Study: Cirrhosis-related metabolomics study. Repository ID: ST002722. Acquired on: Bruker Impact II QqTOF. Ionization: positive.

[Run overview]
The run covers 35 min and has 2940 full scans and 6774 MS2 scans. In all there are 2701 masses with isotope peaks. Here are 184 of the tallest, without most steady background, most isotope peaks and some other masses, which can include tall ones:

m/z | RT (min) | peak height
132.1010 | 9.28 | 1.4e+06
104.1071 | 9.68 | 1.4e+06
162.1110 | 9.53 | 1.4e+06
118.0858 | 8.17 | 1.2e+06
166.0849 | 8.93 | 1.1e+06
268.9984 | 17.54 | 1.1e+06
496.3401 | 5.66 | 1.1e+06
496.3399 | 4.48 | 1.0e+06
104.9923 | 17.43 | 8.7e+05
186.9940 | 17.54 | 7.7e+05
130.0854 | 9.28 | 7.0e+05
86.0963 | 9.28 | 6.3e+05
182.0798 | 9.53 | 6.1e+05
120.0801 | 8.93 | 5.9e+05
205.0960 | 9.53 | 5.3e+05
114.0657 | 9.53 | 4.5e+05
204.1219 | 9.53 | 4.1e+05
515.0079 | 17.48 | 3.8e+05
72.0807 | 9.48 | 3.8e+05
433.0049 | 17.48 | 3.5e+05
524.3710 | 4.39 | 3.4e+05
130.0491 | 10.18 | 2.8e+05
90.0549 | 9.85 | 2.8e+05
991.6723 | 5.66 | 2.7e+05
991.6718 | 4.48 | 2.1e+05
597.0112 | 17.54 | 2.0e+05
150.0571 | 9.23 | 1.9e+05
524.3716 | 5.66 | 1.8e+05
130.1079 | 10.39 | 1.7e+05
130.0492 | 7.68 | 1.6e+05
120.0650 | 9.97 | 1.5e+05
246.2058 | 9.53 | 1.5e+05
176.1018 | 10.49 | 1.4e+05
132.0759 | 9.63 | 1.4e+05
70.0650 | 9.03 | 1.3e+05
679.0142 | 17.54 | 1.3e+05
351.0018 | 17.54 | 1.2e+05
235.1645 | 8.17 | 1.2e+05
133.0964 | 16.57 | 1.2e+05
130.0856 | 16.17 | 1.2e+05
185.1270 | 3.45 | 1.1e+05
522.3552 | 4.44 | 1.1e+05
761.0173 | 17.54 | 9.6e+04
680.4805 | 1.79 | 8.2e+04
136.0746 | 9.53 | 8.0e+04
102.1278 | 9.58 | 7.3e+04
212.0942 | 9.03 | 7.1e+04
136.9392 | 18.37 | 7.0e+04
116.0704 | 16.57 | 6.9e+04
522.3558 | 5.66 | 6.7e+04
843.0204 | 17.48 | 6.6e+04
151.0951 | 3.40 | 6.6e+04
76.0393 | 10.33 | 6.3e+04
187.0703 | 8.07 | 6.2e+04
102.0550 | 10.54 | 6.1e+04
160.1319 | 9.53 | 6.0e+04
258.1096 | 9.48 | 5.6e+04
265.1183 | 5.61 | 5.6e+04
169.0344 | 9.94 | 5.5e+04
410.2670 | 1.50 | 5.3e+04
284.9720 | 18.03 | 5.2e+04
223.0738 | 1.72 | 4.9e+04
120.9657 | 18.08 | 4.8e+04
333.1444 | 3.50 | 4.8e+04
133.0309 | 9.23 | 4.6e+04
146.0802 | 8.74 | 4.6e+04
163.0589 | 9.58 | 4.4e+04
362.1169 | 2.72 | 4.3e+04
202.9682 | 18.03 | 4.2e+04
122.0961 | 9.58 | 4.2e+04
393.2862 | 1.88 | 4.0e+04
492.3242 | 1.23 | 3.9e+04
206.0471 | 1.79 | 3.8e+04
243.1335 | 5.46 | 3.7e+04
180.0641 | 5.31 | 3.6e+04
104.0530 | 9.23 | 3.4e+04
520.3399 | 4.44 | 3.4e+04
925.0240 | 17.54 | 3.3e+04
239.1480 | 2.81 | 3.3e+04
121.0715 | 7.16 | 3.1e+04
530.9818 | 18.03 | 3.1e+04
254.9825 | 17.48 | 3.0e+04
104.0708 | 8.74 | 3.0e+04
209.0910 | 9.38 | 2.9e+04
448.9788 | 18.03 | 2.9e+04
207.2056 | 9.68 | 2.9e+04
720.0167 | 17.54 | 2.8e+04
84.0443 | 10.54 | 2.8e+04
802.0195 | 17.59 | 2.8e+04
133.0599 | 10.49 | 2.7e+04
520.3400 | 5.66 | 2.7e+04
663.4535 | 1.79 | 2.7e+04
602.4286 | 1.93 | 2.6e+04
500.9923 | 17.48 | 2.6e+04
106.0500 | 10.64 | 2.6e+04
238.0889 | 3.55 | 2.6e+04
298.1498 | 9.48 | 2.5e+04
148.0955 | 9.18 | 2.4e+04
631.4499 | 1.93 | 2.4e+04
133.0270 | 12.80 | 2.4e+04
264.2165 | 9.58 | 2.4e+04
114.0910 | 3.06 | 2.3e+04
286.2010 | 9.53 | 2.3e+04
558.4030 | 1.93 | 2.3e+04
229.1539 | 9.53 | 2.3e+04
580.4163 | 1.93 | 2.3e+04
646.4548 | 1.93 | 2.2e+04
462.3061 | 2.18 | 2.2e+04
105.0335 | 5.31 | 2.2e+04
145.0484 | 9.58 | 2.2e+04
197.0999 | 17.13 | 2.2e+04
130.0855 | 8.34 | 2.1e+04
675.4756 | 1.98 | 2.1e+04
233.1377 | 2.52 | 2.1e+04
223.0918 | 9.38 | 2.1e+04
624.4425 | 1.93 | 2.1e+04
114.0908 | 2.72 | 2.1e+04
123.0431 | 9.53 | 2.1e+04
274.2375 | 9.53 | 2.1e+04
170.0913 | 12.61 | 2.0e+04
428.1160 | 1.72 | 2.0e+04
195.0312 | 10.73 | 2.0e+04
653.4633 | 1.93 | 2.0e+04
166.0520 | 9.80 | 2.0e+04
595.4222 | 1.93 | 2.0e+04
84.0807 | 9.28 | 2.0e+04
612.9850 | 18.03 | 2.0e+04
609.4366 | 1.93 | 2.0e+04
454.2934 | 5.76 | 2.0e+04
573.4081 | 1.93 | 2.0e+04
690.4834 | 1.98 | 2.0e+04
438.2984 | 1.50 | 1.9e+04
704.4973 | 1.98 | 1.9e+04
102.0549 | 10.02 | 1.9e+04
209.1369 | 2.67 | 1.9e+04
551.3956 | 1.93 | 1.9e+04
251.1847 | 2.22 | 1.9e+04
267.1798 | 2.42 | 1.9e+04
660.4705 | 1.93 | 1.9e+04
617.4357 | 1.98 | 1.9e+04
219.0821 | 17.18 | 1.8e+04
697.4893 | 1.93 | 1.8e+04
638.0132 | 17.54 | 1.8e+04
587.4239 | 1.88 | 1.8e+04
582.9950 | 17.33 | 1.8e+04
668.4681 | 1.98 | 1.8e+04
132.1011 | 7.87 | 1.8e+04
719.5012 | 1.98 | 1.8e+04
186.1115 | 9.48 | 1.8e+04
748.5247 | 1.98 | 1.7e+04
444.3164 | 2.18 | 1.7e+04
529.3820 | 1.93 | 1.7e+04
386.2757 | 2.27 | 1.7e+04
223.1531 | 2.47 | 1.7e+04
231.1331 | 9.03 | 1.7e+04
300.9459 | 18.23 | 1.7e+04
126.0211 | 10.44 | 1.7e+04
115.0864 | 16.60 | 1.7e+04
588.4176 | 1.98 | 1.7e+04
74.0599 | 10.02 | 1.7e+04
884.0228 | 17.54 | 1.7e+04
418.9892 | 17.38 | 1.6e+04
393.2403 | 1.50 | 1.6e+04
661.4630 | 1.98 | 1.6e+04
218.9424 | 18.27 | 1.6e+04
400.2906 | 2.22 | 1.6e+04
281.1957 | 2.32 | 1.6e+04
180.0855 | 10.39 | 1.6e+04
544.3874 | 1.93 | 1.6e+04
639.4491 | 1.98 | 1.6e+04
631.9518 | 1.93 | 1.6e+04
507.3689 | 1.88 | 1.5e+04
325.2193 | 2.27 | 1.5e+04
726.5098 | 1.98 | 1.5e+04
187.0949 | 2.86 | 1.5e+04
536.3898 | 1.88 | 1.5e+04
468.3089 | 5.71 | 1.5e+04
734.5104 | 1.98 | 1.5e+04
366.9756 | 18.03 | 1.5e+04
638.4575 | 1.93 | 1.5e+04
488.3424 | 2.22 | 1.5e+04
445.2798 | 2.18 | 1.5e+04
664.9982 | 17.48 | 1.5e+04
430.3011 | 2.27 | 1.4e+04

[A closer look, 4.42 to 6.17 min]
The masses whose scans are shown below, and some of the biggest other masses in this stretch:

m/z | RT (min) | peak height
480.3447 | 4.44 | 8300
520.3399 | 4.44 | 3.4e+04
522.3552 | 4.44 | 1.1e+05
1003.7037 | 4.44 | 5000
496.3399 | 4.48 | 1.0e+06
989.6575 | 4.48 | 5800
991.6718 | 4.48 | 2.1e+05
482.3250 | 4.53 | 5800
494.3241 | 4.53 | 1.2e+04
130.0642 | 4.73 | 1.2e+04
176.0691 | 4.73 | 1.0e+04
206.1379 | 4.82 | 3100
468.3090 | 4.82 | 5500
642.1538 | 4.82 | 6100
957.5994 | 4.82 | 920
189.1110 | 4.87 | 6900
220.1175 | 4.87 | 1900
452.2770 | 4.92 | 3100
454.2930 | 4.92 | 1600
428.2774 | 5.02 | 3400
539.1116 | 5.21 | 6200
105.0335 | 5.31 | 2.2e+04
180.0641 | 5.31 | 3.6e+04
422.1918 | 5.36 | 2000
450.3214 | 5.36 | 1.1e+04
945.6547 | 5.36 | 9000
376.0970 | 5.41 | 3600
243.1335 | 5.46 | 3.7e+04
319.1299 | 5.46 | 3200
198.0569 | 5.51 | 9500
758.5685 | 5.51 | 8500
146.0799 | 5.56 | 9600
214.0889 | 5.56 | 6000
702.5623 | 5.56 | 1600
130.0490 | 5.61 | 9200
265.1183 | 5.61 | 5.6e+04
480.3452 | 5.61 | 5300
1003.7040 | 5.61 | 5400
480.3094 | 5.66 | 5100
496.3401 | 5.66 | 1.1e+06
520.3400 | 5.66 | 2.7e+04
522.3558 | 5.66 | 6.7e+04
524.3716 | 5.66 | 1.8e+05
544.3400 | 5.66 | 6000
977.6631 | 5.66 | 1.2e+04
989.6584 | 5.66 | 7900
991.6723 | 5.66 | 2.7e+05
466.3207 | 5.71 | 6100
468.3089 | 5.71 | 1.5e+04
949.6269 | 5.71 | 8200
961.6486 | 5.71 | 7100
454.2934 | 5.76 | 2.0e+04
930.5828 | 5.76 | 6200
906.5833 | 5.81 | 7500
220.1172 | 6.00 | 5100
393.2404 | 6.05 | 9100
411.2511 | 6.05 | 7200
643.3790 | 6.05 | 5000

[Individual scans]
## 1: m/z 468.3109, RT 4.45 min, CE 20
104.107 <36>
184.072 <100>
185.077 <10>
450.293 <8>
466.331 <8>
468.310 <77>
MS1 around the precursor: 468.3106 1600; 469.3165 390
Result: Composition C22H47NO7P+; not identified further. Estimated probability 1.00. Likely class: Glycerophospholipids.
Assigned peaks: m/z 468.310 precursor; m/z 450.293 C22H45NO6P+ (loss of H2O); m/z 184.072 C5H15NO4P+; m/z 104.107 C5H14NO+

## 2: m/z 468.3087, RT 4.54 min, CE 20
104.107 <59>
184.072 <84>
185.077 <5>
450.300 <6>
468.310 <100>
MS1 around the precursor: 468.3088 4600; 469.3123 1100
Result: Composition C22H47NO7P+; not identified further. Estimated probability 1.00.
Assigned peaks: m/z 468.310 precursor; m/z 450.300 C22H45NO6P+ (loss of H2O); m/z 184.072 C5H15NO4P+; m/z 104.107 C5H14NO+

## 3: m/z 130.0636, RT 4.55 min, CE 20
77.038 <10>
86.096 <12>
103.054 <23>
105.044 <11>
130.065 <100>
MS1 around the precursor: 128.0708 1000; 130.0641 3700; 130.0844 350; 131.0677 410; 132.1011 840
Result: Composition C9H8N+; not identified further. May be an in-source fragment. Estimated probability 0.94.
Assigned peaks: m/z 130.065 precursor; m/z 103.054 C8H7+ (loss of HCN); m/z 77.038 C6H5+ (loss of C3H3N)

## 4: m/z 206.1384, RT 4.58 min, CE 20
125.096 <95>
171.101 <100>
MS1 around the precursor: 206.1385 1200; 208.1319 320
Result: Composition C9H20NO4+; not identified further. Estimated probability 0.99.
Assigned peaks: m/z 171.101 C9H15O3+ (loss of H2O + NH3); m/z 125.096 C8H13O+
Possible structures for C9H16O4 [M+NH4]+ (probability): Azelaic acid, O=C(O)CCCCCCCC(=O)O (11%); something else (89%)

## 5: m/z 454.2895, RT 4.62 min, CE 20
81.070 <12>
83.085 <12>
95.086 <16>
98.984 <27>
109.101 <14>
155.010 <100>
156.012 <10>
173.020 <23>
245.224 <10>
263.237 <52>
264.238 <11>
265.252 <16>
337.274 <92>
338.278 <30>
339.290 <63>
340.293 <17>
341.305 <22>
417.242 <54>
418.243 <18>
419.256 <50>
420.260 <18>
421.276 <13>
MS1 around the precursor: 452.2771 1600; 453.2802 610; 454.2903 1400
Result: Best ion formula, uncertain: C21H45NO7P+. This ion alone may not settle the call. Estimated probability 0.65.
Assigned peaks: m/z 419.256 C21H40O6P+ (loss of H2O + NH3); m/z 265.252 C18H33O+; m/z 263.237 C18H31O+; m/z 245.224 C18H29+; m/z 173.020 C3H10O6P+; m/z 155.010 C3H8O5P+; m/z 109.101 C8H13+; m/z 98.984 H4O4P+; m/z 95.086 C7H11+; m/z 83.085 C6H11+; m/z 81.070 C6H9+

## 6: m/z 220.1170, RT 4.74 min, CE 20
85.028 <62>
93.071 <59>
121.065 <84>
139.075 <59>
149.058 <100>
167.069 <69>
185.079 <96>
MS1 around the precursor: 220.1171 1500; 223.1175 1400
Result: C9H18NO5+; most likely C9H14O5 as [M+NH4]+. No structure assigned. Estimated probability 0.97.
Assigned peaks: m/z 185.079 C9H13O4+ (loss of H2O + NH3); m/z 167.069 C9H11O3+ (loss of 2 H2O + NH3); m/z 149.058 C9H9O2+; m/z 139.075 C8H11O2+; m/z 121.065 C8H9O+; m/z 93.071 C7H9+; m/z 85.028 C4H5O2+

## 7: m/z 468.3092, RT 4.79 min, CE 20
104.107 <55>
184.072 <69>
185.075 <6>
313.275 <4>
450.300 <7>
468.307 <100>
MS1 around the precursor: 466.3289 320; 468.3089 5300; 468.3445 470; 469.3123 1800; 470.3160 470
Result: Composition C22H47NO7P+; not identified further. Estimated probability 1.00.
Assigned peaks: m/z 468.307 precursor; m/z 450.300 C22H45NO6P+ (loss of H2O); m/z 313.275 C19H37O3+; m/z 184.072 C5H15NO4P+; m/z 104.107 C5H14NO+

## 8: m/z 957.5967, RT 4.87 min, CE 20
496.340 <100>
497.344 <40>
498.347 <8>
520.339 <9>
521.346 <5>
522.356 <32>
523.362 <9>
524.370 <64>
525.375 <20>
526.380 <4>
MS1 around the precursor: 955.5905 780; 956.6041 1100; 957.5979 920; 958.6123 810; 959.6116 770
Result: Tentatively the lipid LPC 14:0 (C22H46NO7P, [2M+Na]+). This ion alone may not settle the call. Estimated probability 0.67.

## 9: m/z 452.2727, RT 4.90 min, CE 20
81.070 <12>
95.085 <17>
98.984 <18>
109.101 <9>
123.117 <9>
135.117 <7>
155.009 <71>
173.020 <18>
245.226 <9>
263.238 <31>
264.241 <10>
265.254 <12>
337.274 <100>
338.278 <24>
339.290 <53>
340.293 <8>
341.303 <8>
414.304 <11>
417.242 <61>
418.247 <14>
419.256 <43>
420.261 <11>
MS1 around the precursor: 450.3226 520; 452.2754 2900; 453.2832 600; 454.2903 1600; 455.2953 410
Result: Best ion formula, uncertain: C21H43NO7P+. This ion alone may not settle the call. Estimated probability 0.61.
Assigned peaks: m/z 417.242 C21H38O6P+ (loss of H2O + NH3); m/z 265.254 C18H33O+; m/z 263.238 C18H31O+; m/z 245.226 C18H29+; m/z 173.020 C3H10O6P+; m/z 155.009 C3H8O5P+; m/z 135.117 C10H15+; m/z 123.117 C9H15+; m/z 109.101 C8H13+; m/z 98.984 H4O4P+; m/z 95.085 C7H11+; m/z 81.070 C6H9+

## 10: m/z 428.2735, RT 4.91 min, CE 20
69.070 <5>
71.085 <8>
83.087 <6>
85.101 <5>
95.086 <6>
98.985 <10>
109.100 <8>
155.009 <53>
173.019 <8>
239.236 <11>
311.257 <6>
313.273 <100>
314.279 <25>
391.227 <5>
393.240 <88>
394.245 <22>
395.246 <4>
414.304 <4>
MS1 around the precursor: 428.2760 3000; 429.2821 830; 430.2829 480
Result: Best ion formula, uncertain: C19H43NO7P+. This ion alone may not settle the call. Estimated probability 0.55.
Assigned peaks: m/z 393.240 C19H38O6P+ (loss of H2O + NH3); m/z 239.236 C16H31O+; m/z 173.019 C3H10O6P+; m/z 155.009 C3H8O5P+; m/z 109.100 C8H13+; m/z 98.985 H4O4P+; m/z 95.086 C7H11+; m/z 85.101 C6H13+; m/z 83.087 C6H11+; m/z 71.085 C5H11+; m/z 69.070 C5H9+

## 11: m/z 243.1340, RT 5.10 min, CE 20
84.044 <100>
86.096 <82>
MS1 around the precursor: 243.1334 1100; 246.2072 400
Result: C11H19N2O4+; most likely C11H18N2O4 as [M+H]+. No structure assigned. Estimated probability 0.71.
Assigned peaks: m/z 86.096 C5H12N+; m/z 84.044 C4H6NO+
Possible structures for C11H18N2O4 [M+H]+ (probability): 3-(5-butan-2-yl-3,6-dioxopiperazin-2-yl)propanoic acid, CCC(C)C1NC(=O)C(CCC(=O)O)NC1=O (13%); something else (87%)

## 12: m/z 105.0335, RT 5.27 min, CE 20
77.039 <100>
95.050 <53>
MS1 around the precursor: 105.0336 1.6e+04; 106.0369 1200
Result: Composition C7H5O+; not identified further. May be an in-source fragment. Estimated probability 0.98.
Assigned peaks: m/z 77.039 C6H5+ (loss of CO)

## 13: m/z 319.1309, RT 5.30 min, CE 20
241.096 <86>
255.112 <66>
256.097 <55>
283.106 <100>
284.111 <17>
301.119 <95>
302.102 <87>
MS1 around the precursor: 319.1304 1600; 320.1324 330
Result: C16H19N2O5+; most likely C16H18N2O5 as [M+H]+. No structure assigned. Estimated probability 0.95.
Assigned peaks: m/z 302.102 C16H16NO5+ (loss of NH3); m/z 301.119 C16H17N2O4+ (loss of H2O); m/z 283.106 C16H15N2O3+ (loss of 2 H2O); m/z 256.097 C15H14NO3+ (loss of CH5NO2); m/z 255.112 C15H15N2O2+ (loss of CH2O2 + H2O); m/z 241.096 C14H13N2O2+ (loss of C2H6O3)
Possible structures for C16H18N2O5 [M+H]+ (probability): C=CC1=C(C)C(=O)NC1(O)C=C1NC(=O)C(CCC(=O)O)=C1C (19%); C=CC1=C(C)C(=O)NC1=CC1(O)NC(=O)C(CCC(=O)O)=C1C (8%); C=CC1=C(C)C(O)(C=C2NC(=O)C(CCC(=O)O)=C2C)NC1=O (6%); something else (67%)

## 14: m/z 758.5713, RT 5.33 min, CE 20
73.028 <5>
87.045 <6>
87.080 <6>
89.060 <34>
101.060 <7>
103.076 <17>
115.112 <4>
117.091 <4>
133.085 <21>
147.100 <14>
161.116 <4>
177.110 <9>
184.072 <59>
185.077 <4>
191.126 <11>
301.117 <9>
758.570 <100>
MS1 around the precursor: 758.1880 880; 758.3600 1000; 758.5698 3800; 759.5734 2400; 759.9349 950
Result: C42H81NO8P+; most likely C42H80NO8P as [M+H]+. No structure assigned. Estimated probability 0.94.
Assigned peaks: m/z 758.570 precursor; m/z 191.126 C9H19O4+; m/z 184.072 C5H15NO4P+; m/z 161.116 C8H17O3+; m/z 147.100 C7H15O3+; m/z 117.091 C6H13O2+; m/z 115.112 C7H15O+; m/z 103.076 C5H11O2+; m/z 101.060 C5H9O2+; m/z 87.080 C5H11O+; m/z 87.045 C4H7O2+; m/z 73.028 C3H5O2+

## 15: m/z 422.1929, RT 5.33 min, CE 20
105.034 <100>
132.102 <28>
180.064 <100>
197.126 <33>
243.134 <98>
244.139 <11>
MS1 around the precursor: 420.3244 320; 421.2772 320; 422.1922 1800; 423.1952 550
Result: Best ion formula, uncertain: C20H28N3O7+. Estimated probability 0.66.
Assigned peaks: m/z 243.134 C11H19N2O4+; m/z 197.126 C10H17N2O2+; m/z 180.064 C9H10NO3+; m/z 132.102 C6H14NO2+; m/z 105.034 C7H5O+
Possible structures for C20H27N3O7 [M+H]+ (probability): CC(C)CC(NC(=O)C(N)CCC(=O)O)C(=O)NC(C(=O)O)C(=O)c1ccccc1 (in silico) (11%); something else (89%)

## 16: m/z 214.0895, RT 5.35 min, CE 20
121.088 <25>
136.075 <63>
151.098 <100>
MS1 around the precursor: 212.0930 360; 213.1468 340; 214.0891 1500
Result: C10H16NO2S+; most likely C10H15NO2S as [M+H]+. No structure assigned. Estimated probability 0.97.
Assigned peaks: m/z 136.075 C8H10NO+ (loss of C2H6OS)
Possible structures for C10H15NO2S [M+H]+ (probability): 4-methoxy-3,5-dimethyl-2-(methylsulfinylmethyl)pyridine, COc1c(C)cnc(CS(C)=O)c1C (45%); something else (55%)

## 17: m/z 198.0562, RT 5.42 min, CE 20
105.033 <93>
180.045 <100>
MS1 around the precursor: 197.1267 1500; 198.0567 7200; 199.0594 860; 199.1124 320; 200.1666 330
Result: C7H13NNaO2S+; most likely C7H13NO2S as [M+Na]+. No structure assigned. This ion alone may not settle the call. Estimated probability 0.83.
Assigned peaks: m/z 180.045 C7H11NNaOS+ (loss of H2O); m/z 105.033 C7H5O+

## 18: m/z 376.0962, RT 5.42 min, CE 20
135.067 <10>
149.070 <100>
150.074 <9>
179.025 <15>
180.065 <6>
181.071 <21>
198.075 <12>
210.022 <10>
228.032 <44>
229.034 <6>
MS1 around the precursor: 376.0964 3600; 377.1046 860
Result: Likely COc1ccc2nc(S(=O)Cc3ncc(C(=O)O)c(OC)c3C)[nH]c2c1 (C17H17N3O5S, [M+H]+). Estimated probability 0.75.
Assigned peaks: m/z 228.032 C9H10NO4S+; m/z 210.022 C9H8NO3S+; m/z 198.075 C9H12NO4+; m/z 180.065 C9H10NO3+; m/z 149.070 C8H9N2O+
Possible structures for C17H17N3O5S [M+H]+ (probability): COc1ccc2nc(S(=O)Cc3ncc(C(=O)O)c(OC)c3C)[nH]c2c1 (75%); something else (25%)

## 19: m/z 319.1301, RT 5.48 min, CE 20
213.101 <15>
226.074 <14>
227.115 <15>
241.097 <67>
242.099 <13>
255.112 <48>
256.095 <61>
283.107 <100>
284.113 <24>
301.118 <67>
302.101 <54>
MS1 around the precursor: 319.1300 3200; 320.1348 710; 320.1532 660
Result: C16H19N2O5+; most likely C16H18N2O5 as [M+H]+. No structure assigned. Estimated probability 0.97.
Assigned peaks: m/z 302.101 C16H16NO5+ (loss of NH3); m/z 301.118 C16H17N2O4+ (loss of H2O); m/z 283.107 C16H15N2O3+ (loss of 2 H2O); m/z 256.095 C15H14NO3+ (loss of CH5NO2); m/z 255.112 C15H15N2O2+ (loss of CH2O2 + H2O); m/z 241.097 C14H13N2O2+ (loss of C2H6O3); m/z 227.115 C14H15N2O+ (loss of C2H4O4); m/z 213.101 C13H13N2O+
Possible structures for C16H18N2O5 [M+H]+ (probability): C=CC1=C(C)C(=O)NC1(O)C=C1NC(=O)C(CCC(=O)O)=C1C (19%); C=CC1=C(C)C(=O)NC1=CC1(O)NC(=O)C(CCC(=O)O)=C1C (8%); C=CC1=C(C)C(O)(C=C2NC(=O)C(CCC(=O)O)=C2C)NC1=O (6%); something else (67%)

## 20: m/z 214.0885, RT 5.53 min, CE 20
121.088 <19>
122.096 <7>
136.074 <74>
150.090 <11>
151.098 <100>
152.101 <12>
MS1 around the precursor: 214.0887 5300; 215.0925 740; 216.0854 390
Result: C10H16NO2S+; most likely C10H15NO2S as [M+H]+. No structure assigned. Estimated probability 0.97.
Assigned peaks: m/z 150.090 C9H12NO+ (loss of CH4OS); m/z 136.074 C8H10NO+ (loss of C2H6OS); m/z 122.096 C8H12N+ (loss of C2H4O2S)
Possible structures for C10H15NO2S [M+H]+ (probability): 4-methoxy-3,5-dimethyl-2-(methylsulfinylmethyl)pyridine, COc1c(C)cnc(CS(C)=O)c1C (45%); something else (55%)

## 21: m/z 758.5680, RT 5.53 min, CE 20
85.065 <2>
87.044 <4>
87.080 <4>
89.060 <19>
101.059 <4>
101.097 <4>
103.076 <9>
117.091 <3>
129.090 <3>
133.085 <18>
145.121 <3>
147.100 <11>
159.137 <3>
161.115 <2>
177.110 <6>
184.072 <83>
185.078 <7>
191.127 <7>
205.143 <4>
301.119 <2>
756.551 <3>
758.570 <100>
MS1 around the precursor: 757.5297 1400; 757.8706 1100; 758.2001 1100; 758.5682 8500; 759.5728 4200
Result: C42H81NO8P+; most likely C42H80NO8P as [M+H]+. No structure assigned. Estimated probability 0.94. Likely class: Glycerophospholipids.
Assigned peaks: m/z 758.570 precursor; m/z 205.143 C10H21O4+; m/z 191.127 C9H19O4+; m/z 184.072 C5H15NO4P+; m/z 147.100 C7H15O3+; m/z 145.121 C8H17O2+; m/z 117.091 C6H13O2+; m/z 103.076 C5H11O2+; m/z 101.097 C6H13O+; m/z 101.059 C5H9O2+; m/z 87.080 C5H11O+; m/z 87.044 C4H7O2+

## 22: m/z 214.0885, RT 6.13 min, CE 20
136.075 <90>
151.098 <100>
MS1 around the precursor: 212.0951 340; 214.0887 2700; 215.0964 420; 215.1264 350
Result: C10H16NO2S+; most likely C10H15NO2S as [M+H]+. No structure assigned. Estimated probability 0.97.
Assigned peaks: m/z 136.075 C8H10NO+ (loss of C2H6OS)
Possible structures for C10H15NO2S [M+H]+ (probability): 4-methoxy-3,5-dimethyl-2-(methylsulfinylmethyl)pyridine, COc1c(C)cnc(CS(C)=O)c1C (45%); something else (55%)

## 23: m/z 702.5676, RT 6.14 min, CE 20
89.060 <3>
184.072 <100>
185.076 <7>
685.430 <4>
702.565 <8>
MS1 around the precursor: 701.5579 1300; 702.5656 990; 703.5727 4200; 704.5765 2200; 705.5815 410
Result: Likely the lipid SM 34:2;O2 (C39H77N2O6P, [M+H]+). What was isolated is the M+1 isotope of that ion. Estimated probability 0.73.

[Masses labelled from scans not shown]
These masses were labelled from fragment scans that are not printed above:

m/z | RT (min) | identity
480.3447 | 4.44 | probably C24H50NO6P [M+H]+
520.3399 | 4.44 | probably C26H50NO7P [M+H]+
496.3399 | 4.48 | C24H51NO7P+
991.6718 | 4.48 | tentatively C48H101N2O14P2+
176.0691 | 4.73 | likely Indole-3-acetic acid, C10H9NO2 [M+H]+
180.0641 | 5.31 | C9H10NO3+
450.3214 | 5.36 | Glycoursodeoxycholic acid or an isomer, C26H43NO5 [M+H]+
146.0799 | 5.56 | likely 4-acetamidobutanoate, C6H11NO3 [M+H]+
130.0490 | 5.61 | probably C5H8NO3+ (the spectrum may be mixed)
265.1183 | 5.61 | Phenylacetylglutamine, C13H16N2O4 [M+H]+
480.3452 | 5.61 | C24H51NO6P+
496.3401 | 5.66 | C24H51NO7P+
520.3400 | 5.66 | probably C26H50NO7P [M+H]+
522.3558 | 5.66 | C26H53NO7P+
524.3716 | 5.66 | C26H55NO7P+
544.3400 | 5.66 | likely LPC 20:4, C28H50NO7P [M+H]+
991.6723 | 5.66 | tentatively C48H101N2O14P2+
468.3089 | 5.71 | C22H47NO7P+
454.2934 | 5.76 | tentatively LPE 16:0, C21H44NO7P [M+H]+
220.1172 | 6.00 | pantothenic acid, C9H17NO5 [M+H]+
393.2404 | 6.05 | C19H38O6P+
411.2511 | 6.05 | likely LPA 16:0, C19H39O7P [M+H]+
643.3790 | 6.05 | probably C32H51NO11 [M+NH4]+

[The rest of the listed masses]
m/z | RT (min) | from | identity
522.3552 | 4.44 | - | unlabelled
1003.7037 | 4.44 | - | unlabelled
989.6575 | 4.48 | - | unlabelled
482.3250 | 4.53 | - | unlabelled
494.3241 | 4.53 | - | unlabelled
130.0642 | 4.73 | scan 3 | probably C9H8N+
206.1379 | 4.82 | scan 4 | C9H20NO4+
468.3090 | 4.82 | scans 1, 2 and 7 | C22H47NO7P+
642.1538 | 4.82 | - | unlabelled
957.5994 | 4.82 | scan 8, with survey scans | probably an isotope peak of 956.5974, and not the ion that its scan alone suggests
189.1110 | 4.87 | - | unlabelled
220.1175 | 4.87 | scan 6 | probably C9H14O5 [M+NH4]+
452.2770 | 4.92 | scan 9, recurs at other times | tentatively C21H43NO7P+ (perhaps background, or a peak's tail)
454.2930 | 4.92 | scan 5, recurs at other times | tentatively C21H45NO7P+ (perhaps background, or a peak's tail)
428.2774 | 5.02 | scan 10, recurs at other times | tentatively C19H43NO7P+ (perhaps background, or a peak's tail)
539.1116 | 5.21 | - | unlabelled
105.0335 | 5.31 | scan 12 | probably C7H5O+
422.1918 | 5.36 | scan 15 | tentatively C20H28N3O7+
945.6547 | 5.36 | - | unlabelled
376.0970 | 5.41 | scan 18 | likely COc1ccc2nc(S(=O)Cc3ncc(C(=O)O)c(OC)c3C)[nH]c2c1, C17H17N3O5S [M+H]+
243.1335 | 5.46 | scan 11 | probably C11H18N2O4 [M+H]+
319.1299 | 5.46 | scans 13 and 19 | probably C16H18N2O5 [M+H]+
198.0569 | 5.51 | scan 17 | probably C7H13NO2S [M+Na]+
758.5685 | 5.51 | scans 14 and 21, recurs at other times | probably C42H80NO8P [M+H]+ (perhaps background, or a peak's tail)
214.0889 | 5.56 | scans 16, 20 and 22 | probably C10H15NO2S [M+H]+
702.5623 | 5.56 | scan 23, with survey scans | probably an isotope peak of 701.5607
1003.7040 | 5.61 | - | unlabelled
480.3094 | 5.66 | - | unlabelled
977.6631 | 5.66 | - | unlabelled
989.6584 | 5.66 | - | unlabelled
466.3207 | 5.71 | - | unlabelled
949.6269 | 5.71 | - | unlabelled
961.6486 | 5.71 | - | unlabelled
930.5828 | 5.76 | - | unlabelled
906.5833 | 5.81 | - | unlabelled